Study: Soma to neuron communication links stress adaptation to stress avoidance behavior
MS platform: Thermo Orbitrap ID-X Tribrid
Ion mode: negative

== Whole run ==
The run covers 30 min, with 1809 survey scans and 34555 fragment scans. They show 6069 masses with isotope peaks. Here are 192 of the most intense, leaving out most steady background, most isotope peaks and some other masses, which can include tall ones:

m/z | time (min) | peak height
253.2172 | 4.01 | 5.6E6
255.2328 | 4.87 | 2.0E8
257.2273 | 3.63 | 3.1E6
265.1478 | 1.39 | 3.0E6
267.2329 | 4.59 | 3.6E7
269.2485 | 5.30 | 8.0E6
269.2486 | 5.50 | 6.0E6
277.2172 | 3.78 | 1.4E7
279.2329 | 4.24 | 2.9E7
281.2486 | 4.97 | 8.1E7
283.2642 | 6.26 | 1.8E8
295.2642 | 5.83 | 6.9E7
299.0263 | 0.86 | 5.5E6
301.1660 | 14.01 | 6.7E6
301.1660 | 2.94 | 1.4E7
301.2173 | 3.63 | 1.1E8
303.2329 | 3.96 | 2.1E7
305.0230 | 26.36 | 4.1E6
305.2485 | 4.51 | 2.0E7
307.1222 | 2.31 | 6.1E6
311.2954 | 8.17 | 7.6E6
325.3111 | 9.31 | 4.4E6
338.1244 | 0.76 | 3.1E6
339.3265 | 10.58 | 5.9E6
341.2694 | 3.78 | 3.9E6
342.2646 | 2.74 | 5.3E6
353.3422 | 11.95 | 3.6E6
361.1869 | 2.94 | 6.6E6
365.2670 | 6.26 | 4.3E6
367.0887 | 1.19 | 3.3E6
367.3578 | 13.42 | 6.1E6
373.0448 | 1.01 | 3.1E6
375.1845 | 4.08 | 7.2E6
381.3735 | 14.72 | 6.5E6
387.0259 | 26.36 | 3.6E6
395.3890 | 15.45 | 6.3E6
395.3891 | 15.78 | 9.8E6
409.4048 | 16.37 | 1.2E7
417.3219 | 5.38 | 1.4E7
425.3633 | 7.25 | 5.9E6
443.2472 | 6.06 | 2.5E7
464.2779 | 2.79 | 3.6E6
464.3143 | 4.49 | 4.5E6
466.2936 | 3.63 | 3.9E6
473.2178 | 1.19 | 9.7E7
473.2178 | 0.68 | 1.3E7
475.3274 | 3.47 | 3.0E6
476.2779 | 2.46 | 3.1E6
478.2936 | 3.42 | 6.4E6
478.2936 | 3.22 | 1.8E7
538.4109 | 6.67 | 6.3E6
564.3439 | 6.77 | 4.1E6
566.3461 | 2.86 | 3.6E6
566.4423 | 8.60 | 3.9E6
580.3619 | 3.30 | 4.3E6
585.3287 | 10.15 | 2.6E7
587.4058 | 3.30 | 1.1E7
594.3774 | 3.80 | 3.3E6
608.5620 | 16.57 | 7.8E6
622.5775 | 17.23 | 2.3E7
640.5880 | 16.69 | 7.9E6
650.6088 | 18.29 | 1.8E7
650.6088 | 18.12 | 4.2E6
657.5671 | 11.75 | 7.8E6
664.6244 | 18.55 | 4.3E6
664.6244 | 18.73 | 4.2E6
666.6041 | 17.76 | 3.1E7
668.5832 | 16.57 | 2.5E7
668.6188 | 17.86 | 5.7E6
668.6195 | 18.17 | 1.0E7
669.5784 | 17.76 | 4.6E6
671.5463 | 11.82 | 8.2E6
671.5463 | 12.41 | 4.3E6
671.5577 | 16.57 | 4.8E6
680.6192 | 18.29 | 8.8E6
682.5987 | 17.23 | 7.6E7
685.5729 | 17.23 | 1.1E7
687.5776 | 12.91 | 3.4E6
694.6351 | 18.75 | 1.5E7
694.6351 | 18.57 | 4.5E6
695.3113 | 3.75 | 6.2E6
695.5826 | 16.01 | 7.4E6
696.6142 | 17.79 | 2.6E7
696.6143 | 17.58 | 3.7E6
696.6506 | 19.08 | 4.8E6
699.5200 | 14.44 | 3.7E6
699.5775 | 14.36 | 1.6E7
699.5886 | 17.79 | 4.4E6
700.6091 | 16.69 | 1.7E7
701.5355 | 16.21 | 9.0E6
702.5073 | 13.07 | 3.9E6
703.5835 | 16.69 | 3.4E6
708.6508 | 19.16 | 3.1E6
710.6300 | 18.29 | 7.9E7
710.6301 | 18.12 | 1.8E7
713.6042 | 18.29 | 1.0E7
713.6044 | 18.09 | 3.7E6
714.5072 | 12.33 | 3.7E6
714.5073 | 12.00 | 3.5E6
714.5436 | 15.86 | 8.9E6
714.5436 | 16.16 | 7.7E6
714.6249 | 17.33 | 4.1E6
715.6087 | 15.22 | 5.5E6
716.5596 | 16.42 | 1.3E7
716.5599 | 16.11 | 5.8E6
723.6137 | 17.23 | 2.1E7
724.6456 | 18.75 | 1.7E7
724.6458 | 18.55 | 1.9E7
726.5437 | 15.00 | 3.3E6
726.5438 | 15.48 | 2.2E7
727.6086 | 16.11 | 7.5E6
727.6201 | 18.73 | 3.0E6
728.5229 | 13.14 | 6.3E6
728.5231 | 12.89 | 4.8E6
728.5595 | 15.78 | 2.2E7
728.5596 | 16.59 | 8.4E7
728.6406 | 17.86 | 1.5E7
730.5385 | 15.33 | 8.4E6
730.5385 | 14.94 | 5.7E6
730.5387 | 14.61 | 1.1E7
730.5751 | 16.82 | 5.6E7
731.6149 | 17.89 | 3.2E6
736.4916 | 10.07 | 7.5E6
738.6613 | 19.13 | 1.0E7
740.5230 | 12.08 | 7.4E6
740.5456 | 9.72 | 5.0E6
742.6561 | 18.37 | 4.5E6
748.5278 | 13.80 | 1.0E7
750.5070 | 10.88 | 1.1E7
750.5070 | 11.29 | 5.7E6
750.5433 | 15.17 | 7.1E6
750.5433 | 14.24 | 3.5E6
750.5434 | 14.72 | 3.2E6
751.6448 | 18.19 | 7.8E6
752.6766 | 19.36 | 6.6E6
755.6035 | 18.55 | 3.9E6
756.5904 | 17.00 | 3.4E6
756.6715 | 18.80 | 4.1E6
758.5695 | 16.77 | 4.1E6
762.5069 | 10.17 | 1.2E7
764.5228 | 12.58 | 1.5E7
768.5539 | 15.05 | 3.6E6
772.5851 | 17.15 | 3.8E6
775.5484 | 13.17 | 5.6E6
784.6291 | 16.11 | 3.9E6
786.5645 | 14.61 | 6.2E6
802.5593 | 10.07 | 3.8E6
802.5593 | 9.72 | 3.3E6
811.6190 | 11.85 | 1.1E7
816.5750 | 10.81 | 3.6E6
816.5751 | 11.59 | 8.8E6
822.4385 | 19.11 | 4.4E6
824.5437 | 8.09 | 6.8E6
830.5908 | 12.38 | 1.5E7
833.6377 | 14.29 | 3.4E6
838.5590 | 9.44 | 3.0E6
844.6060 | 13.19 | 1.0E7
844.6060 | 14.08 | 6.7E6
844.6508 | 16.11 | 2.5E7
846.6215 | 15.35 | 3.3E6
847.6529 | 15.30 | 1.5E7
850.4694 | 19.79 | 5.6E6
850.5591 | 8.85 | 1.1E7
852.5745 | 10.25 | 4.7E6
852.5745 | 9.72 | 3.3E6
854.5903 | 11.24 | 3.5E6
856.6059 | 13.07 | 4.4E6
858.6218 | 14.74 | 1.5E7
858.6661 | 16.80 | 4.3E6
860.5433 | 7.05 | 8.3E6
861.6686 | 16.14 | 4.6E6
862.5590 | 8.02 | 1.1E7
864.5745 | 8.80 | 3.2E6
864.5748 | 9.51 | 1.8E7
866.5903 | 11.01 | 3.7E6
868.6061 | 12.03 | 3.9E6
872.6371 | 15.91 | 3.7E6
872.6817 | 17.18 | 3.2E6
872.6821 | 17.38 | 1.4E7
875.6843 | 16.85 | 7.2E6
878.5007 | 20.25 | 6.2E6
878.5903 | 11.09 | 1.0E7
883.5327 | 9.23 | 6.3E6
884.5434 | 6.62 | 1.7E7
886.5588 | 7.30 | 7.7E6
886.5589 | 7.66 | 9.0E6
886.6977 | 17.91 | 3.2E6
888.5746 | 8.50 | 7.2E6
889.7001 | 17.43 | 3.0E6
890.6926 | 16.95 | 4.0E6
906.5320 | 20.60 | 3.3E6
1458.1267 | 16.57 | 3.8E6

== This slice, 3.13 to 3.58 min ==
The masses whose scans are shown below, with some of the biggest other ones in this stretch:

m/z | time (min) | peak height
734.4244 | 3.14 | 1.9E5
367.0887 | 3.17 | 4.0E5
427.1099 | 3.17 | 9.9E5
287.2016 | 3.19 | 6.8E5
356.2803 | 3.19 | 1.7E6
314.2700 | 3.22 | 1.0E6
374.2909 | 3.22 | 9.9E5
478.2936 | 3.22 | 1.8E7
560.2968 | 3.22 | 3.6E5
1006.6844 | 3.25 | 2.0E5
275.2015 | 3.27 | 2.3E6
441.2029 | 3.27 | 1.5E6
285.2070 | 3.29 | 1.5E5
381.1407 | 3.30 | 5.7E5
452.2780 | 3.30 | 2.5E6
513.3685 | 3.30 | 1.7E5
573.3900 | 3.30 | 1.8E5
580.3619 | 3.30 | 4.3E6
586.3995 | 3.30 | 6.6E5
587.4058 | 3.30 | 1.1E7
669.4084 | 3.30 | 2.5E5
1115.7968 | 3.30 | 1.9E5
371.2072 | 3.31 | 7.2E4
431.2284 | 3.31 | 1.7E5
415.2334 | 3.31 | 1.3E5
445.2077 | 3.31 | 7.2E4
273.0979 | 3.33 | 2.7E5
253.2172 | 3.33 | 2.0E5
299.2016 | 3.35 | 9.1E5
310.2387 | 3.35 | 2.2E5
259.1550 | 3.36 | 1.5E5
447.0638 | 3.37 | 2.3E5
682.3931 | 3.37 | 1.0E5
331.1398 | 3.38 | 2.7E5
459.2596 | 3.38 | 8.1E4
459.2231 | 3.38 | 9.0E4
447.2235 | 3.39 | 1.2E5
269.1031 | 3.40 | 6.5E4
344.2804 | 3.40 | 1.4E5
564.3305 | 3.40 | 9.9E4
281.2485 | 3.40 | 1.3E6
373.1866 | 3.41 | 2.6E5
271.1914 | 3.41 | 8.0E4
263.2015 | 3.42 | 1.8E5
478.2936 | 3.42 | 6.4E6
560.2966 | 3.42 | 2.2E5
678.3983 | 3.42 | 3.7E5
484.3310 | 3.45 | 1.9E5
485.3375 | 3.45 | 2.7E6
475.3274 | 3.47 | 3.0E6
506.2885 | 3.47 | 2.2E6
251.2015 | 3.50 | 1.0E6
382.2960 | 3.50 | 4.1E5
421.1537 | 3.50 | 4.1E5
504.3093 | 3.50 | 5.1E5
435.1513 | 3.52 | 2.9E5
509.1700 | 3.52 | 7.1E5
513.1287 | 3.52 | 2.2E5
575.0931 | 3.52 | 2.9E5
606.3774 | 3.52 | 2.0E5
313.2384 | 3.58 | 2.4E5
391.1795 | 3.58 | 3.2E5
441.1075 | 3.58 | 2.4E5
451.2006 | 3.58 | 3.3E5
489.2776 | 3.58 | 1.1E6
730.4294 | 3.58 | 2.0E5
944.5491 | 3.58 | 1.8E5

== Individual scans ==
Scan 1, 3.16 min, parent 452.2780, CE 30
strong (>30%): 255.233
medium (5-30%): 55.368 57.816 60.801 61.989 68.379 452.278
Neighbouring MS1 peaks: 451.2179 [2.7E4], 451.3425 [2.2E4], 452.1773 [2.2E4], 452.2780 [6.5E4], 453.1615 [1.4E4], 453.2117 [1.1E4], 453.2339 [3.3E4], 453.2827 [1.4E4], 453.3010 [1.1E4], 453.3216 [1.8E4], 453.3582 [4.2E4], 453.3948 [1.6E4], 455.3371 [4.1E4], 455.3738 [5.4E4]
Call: Ion formula C21H43NO7P-; adduct and structure open. (p = 0.93) Likely class: Glycerophospholipids.

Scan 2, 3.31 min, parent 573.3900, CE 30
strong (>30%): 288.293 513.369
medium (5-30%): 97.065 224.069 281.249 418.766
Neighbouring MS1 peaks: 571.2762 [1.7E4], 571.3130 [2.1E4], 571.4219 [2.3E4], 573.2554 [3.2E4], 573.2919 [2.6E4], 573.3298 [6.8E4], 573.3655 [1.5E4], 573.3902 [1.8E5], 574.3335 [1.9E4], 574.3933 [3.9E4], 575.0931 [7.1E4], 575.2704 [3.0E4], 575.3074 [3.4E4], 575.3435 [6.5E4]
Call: Neutral losses: C2H4O2 to 513.369. Formula: undetermined. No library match.

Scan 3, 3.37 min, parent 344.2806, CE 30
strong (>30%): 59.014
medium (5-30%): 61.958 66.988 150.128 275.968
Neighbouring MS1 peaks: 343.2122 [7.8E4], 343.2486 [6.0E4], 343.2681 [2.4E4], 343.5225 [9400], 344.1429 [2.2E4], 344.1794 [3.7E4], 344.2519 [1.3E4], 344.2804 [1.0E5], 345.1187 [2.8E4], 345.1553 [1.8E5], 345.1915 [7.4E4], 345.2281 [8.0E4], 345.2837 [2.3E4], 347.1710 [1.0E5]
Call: Best ion formula, uncertain: C19H38NO4-. (p = 0.89)

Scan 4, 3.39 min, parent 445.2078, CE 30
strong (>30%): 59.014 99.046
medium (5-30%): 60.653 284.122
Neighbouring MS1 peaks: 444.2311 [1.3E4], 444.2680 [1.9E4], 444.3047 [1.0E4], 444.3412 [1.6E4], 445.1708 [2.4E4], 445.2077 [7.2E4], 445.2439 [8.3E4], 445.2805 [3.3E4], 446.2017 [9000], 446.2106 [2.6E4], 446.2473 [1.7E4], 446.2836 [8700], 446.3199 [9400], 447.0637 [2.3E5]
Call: Best ion formula, uncertain: C21H33O10-. This scan alone may not settle the call. (p = 0.73) The spectrum may be mixed.

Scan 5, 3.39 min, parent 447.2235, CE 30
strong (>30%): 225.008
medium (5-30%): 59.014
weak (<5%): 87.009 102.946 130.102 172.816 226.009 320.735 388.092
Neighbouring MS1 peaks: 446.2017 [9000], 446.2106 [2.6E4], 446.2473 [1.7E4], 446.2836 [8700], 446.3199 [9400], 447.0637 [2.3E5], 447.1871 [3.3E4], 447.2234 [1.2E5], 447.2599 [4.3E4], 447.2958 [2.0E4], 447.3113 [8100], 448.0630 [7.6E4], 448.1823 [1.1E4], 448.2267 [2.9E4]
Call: Best ion formula, uncertain: C21H35O10-. This scan alone may not settle the call. Some main peaks are unassigned, so the spectrum may be mixed. The spectrum may be mixed.

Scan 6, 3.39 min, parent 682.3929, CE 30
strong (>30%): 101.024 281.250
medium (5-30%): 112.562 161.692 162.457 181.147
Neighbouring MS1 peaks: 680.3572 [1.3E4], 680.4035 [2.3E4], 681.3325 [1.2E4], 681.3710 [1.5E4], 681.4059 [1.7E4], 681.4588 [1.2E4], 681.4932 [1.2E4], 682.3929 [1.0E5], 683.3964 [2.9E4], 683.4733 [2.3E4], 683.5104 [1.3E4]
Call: Best ion formula, uncertain: C32H61NO12P-. Another ion of the same compound would help confirm this.

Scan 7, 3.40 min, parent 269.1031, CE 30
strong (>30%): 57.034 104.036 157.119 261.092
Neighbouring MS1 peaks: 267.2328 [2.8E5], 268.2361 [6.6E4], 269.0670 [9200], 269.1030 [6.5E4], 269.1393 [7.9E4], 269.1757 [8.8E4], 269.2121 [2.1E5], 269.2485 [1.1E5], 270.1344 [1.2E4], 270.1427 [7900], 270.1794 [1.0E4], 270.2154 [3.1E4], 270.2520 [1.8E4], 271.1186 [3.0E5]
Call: Best ion formula, uncertain: C13H17O6-. This scan alone may not settle the call. The spectrum may be mixed.

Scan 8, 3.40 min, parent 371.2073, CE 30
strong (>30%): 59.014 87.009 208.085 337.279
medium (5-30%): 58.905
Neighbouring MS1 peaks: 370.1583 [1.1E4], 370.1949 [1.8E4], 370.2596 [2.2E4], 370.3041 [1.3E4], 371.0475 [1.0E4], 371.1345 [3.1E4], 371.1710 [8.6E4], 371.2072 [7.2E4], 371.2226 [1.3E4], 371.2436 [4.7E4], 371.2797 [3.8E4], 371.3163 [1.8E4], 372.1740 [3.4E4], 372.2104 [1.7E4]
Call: Assigned ions: 87.009 C3H3O3-, 59.014 C2H3O2-. Best ion formula, uncertain: C19H31O7-. (p = 0.85) The spectrum may be mixed.

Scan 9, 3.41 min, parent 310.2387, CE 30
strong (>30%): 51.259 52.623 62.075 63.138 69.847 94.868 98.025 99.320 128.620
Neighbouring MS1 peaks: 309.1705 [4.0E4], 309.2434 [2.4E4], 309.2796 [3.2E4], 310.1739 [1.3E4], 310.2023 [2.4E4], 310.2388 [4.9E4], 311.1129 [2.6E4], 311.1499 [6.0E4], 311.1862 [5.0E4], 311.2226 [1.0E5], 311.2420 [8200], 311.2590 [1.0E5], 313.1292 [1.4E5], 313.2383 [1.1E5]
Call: Best ion formula, uncertain: C18H32NO3-. This scan alone may not settle the call. Some main peaks are unassigned, so the spectrum may be mixed.

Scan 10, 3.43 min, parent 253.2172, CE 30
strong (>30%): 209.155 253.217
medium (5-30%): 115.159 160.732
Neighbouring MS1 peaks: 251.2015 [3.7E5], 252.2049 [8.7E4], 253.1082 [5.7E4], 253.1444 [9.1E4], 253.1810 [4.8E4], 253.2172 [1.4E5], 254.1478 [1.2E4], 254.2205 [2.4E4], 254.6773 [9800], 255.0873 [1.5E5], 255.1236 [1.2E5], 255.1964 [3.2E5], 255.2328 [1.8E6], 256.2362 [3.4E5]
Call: Ion formula C16H29O2-; adduct and structure open. This scan alone may not settle the call. (p = 0.98) The spectrum may be mixed.

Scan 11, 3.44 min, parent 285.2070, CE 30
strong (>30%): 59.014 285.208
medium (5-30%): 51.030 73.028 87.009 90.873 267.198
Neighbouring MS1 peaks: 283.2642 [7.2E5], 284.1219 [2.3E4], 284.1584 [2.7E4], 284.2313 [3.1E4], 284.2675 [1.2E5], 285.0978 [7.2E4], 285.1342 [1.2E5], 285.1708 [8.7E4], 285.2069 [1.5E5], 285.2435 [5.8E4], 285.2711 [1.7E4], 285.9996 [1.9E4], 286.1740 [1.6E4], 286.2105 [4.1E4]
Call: Neutral losses: H2O to 267.198. Assigned ions: 87.009 C3H3O3-, 59.014 C2H3O2-. Ion formula C16H29O4-; adduct and structure open. The spectrum may be mixed.

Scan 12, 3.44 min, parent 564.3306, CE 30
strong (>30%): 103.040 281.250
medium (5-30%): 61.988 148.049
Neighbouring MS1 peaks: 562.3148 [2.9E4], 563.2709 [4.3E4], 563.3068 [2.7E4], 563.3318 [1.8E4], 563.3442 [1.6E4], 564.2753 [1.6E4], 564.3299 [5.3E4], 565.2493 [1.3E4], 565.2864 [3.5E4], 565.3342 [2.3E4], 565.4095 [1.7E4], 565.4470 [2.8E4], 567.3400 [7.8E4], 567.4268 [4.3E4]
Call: Best ion formula, uncertain: C27H51NO9P-. Another ion of the same compound would help confirm this. (p = 0.54)

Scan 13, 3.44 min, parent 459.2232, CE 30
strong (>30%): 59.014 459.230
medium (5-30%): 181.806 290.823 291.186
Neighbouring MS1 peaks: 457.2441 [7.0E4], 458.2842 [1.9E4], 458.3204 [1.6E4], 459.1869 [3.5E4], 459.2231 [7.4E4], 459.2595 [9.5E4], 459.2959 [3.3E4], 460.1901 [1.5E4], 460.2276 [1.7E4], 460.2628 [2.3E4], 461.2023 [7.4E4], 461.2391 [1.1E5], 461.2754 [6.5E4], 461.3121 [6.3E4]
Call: Best ion formula, uncertain: C22H35O10-. Another ion of the same compound would help confirm this. (p = 0.79) The spectrum may be mixed.

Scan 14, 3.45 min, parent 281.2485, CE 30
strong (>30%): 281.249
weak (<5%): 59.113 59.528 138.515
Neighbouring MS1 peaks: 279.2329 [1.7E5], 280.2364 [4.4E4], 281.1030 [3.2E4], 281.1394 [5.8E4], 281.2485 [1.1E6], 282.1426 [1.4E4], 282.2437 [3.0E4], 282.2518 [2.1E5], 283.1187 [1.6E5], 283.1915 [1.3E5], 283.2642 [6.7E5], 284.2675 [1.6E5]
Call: Best ion formula, uncertain: C18H33O2-. This scan alone may not settle the call.

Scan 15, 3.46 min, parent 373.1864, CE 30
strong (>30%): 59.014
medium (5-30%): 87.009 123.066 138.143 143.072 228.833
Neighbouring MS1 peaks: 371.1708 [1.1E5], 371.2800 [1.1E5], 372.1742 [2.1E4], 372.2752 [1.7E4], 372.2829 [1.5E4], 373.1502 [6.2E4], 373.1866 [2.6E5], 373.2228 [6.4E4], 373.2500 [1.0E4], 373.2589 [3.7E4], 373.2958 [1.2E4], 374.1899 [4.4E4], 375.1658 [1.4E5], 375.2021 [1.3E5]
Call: Fragments: 143.072 C7H11O3-, 123.066 C4H11O4-, 87.009 C3H3O3-, 59.014 C2H3O2-. Ion formula C18H29O8-; adduct and structure open. (p = 0.98)

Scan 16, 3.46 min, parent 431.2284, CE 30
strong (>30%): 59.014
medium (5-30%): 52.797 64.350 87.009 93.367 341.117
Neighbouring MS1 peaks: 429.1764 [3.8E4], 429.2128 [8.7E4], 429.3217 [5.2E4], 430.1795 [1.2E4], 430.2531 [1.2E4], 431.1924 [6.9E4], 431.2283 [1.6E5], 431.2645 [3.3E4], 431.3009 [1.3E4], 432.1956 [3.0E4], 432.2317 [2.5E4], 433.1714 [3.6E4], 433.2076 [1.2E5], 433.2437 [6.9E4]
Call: Ion formula C21H35O9-; adduct and structure open. This scan alone may not settle the call. (p = 0.94)

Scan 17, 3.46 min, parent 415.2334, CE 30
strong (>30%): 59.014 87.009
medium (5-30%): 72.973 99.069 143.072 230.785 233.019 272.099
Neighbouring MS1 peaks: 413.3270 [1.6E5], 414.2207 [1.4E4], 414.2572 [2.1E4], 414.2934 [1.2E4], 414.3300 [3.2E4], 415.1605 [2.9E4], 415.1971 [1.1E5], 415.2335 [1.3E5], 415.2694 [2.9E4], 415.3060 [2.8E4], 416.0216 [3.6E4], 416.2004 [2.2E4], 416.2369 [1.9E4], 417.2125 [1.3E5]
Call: Fragments: 143.072 C7H11O3-, 87.009 C3H3O3-, 59.014 C2H3O2-. Ion formula C21H35O8-; adduct and structure open. (p = 0.98)

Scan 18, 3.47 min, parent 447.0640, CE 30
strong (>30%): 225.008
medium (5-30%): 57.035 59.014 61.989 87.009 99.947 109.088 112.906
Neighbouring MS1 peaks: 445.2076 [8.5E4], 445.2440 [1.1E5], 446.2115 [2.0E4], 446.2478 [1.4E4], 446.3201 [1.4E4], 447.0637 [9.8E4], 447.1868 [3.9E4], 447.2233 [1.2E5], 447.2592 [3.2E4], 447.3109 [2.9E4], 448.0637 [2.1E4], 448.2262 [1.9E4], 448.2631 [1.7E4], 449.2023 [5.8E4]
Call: Formula: undetermined. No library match. The spectrum may be mixed.

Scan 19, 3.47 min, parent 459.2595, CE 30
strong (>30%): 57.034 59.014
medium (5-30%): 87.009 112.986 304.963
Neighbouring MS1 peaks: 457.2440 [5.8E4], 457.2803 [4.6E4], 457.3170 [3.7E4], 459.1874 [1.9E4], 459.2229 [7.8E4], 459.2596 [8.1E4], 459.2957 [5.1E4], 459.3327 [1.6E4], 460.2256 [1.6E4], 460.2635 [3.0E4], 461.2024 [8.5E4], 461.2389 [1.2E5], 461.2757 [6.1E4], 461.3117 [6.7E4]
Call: Best ion formula, uncertain: C23H39O9-. This scan alone may not settle the call. (p = 0.83) The spectrum may be mixed.

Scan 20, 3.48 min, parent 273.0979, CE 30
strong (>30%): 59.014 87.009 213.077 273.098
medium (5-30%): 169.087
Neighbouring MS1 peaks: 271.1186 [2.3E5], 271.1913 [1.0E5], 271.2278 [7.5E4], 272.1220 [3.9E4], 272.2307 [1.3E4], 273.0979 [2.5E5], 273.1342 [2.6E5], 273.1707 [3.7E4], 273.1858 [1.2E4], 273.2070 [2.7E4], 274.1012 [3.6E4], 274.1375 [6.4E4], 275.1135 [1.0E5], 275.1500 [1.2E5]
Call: Fragment formulas: 213.077 C10H13O5-, 87.009 C3H3O3-, 59.014 C2H3O2-. Ion formula C12H17O7-; adduct and structure open. (p = 0.99)

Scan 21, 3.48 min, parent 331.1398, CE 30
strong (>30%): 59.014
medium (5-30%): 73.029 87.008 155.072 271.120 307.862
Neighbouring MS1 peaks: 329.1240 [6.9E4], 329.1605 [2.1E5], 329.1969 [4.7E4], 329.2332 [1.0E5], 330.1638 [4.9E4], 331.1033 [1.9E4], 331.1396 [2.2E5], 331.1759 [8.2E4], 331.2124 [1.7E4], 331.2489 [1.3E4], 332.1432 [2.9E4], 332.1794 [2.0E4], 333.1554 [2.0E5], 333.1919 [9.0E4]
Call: Fragments: 271.120 C13H19O6-, 73.029 C3H5O2-, 59.014 C2H3O2-. Ion formula C15H23O8-; adduct and structure open. (p = 0.99)

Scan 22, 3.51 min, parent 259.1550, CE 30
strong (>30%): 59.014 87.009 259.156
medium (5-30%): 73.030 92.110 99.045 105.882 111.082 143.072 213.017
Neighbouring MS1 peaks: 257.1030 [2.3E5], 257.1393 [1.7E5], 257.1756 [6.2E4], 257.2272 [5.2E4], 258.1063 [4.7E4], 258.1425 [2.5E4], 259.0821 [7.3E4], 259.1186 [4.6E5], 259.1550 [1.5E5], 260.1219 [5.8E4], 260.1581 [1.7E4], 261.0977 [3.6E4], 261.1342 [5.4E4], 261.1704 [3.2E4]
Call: Assigned ions: 87.009 C3H3O3-, 59.014 C2H3O2-. Ion formula C13H23O5-; adduct and structure open. (p = 1.00)

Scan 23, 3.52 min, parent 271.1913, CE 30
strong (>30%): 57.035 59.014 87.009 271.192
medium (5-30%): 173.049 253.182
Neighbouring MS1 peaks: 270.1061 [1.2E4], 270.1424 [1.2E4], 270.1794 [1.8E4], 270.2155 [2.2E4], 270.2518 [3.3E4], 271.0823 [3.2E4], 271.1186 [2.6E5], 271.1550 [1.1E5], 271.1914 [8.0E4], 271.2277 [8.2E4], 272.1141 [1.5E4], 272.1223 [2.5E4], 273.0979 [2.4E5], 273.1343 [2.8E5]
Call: Peaks explained: 87.009 C3H3O3-, 59.014 C2H3O2-, 57.035 C3H5O-. Ion formula C15H27O4-; adduct and structure open. (p = 0.99)

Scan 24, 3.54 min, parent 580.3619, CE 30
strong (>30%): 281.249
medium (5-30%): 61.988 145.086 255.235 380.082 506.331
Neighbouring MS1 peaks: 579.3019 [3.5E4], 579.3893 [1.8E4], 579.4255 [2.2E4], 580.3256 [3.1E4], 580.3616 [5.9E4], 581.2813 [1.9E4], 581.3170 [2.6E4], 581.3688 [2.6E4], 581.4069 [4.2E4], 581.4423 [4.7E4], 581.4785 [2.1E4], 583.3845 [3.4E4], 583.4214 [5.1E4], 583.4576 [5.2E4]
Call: Fragment formulas: 281.249 C18H33O2-, 145.086 C7H13O3-. Ion formula C28H55NO9P-; adduct and structure open. (p = 0.93) Likely class: Glycerophospholipids.

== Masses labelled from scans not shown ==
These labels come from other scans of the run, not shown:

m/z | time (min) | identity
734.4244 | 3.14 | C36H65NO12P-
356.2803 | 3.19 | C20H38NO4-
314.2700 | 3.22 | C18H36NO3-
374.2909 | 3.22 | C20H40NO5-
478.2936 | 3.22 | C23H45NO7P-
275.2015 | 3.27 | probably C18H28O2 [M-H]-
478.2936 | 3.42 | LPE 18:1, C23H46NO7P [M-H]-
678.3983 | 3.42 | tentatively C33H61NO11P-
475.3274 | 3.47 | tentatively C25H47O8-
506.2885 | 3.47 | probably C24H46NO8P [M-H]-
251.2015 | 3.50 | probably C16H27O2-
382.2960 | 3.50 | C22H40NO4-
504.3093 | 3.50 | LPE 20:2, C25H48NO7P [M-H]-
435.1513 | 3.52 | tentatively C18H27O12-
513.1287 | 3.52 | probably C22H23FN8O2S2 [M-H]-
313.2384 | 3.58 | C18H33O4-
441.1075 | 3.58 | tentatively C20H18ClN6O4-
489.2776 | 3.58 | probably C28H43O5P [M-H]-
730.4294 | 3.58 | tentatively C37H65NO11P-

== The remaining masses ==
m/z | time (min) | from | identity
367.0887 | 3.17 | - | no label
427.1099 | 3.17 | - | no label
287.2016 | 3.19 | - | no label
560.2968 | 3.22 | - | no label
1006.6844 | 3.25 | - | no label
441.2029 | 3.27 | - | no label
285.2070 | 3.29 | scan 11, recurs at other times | probably C16H29O4- (the spectrum may be mixed) (perhaps background, or a peak's tail)
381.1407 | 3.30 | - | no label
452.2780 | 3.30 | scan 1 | C21H43NO7P-
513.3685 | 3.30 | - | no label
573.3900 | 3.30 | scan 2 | no label
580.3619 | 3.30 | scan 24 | C28H55NO9P-
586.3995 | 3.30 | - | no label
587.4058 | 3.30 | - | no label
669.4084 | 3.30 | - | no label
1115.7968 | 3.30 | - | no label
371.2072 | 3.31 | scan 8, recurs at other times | tentatively C19H31O7- (the spectrum may be mixed) (perhaps background, or a peak's tail)
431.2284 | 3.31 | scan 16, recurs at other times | probably C21H35O9- (perhaps background, or a peak's tail)
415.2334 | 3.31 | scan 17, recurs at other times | C21H35O8- (perhaps background, or a peak's tail)
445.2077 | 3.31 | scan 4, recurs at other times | tentatively C21H33O10- (the spectrum may be mixed) (perhaps background, or a peak's tail)
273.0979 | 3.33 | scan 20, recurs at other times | C12H17O7- (perhaps background, or a peak's tail)
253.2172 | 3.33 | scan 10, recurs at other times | probably C16H29O2- (the spectrum may be mixed) (perhaps background, or a peak's tail)
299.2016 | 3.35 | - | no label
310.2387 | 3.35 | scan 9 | tentatively C18H32NO3- (the spectrum may be mixed)
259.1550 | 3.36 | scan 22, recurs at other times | C13H23O5- (perhaps background, or a peak's tail)
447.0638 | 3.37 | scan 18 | no label
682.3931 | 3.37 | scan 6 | tentatively C32H61NO12P-
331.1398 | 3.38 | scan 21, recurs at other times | C15H23O8- (perhaps background, or a peak's tail)
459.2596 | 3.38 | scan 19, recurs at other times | tentatively C23H39O9- (the spectrum may be mixed) (perhaps background, or a peak's tail)
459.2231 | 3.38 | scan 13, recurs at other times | tentatively C22H35O10- (the spectrum may be mixed) (perhaps background, or a peak's tail)
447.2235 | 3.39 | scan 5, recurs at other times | tentatively C21H35O10- (the spectrum may be mixed) (perhaps background, or a peak's tail)
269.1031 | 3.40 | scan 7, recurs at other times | tentatively C13H17O6- (the spectrum may be mixed) (perhaps background, or a peak's tail)
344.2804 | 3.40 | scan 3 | tentatively C19H38NO4-
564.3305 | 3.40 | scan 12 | tentatively C27H51NO9P-
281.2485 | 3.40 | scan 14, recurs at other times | tentatively C18H33O2- (perhaps background, or a peak's tail)
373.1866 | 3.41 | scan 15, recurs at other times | C18H29O8- (perhaps background, or a peak's tail)
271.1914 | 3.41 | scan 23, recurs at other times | C15H27O4- (perhaps background, or a peak's tail)
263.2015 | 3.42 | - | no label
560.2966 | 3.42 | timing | probably [M-H+CH3COONa]- of the molecule that gives 478.2936 (LPE 18:1)
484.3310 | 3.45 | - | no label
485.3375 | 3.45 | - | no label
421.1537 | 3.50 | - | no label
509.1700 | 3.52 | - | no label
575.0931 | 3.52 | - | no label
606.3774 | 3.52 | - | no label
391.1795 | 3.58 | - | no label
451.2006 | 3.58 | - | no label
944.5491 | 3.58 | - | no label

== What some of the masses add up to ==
- At 3.42 min, 2 masses probably come from one molecule, LPE 18:1 (C23H46NO7P): 478.2936 [M-H]- and 560.2966 [M-H+CH3COONa]-.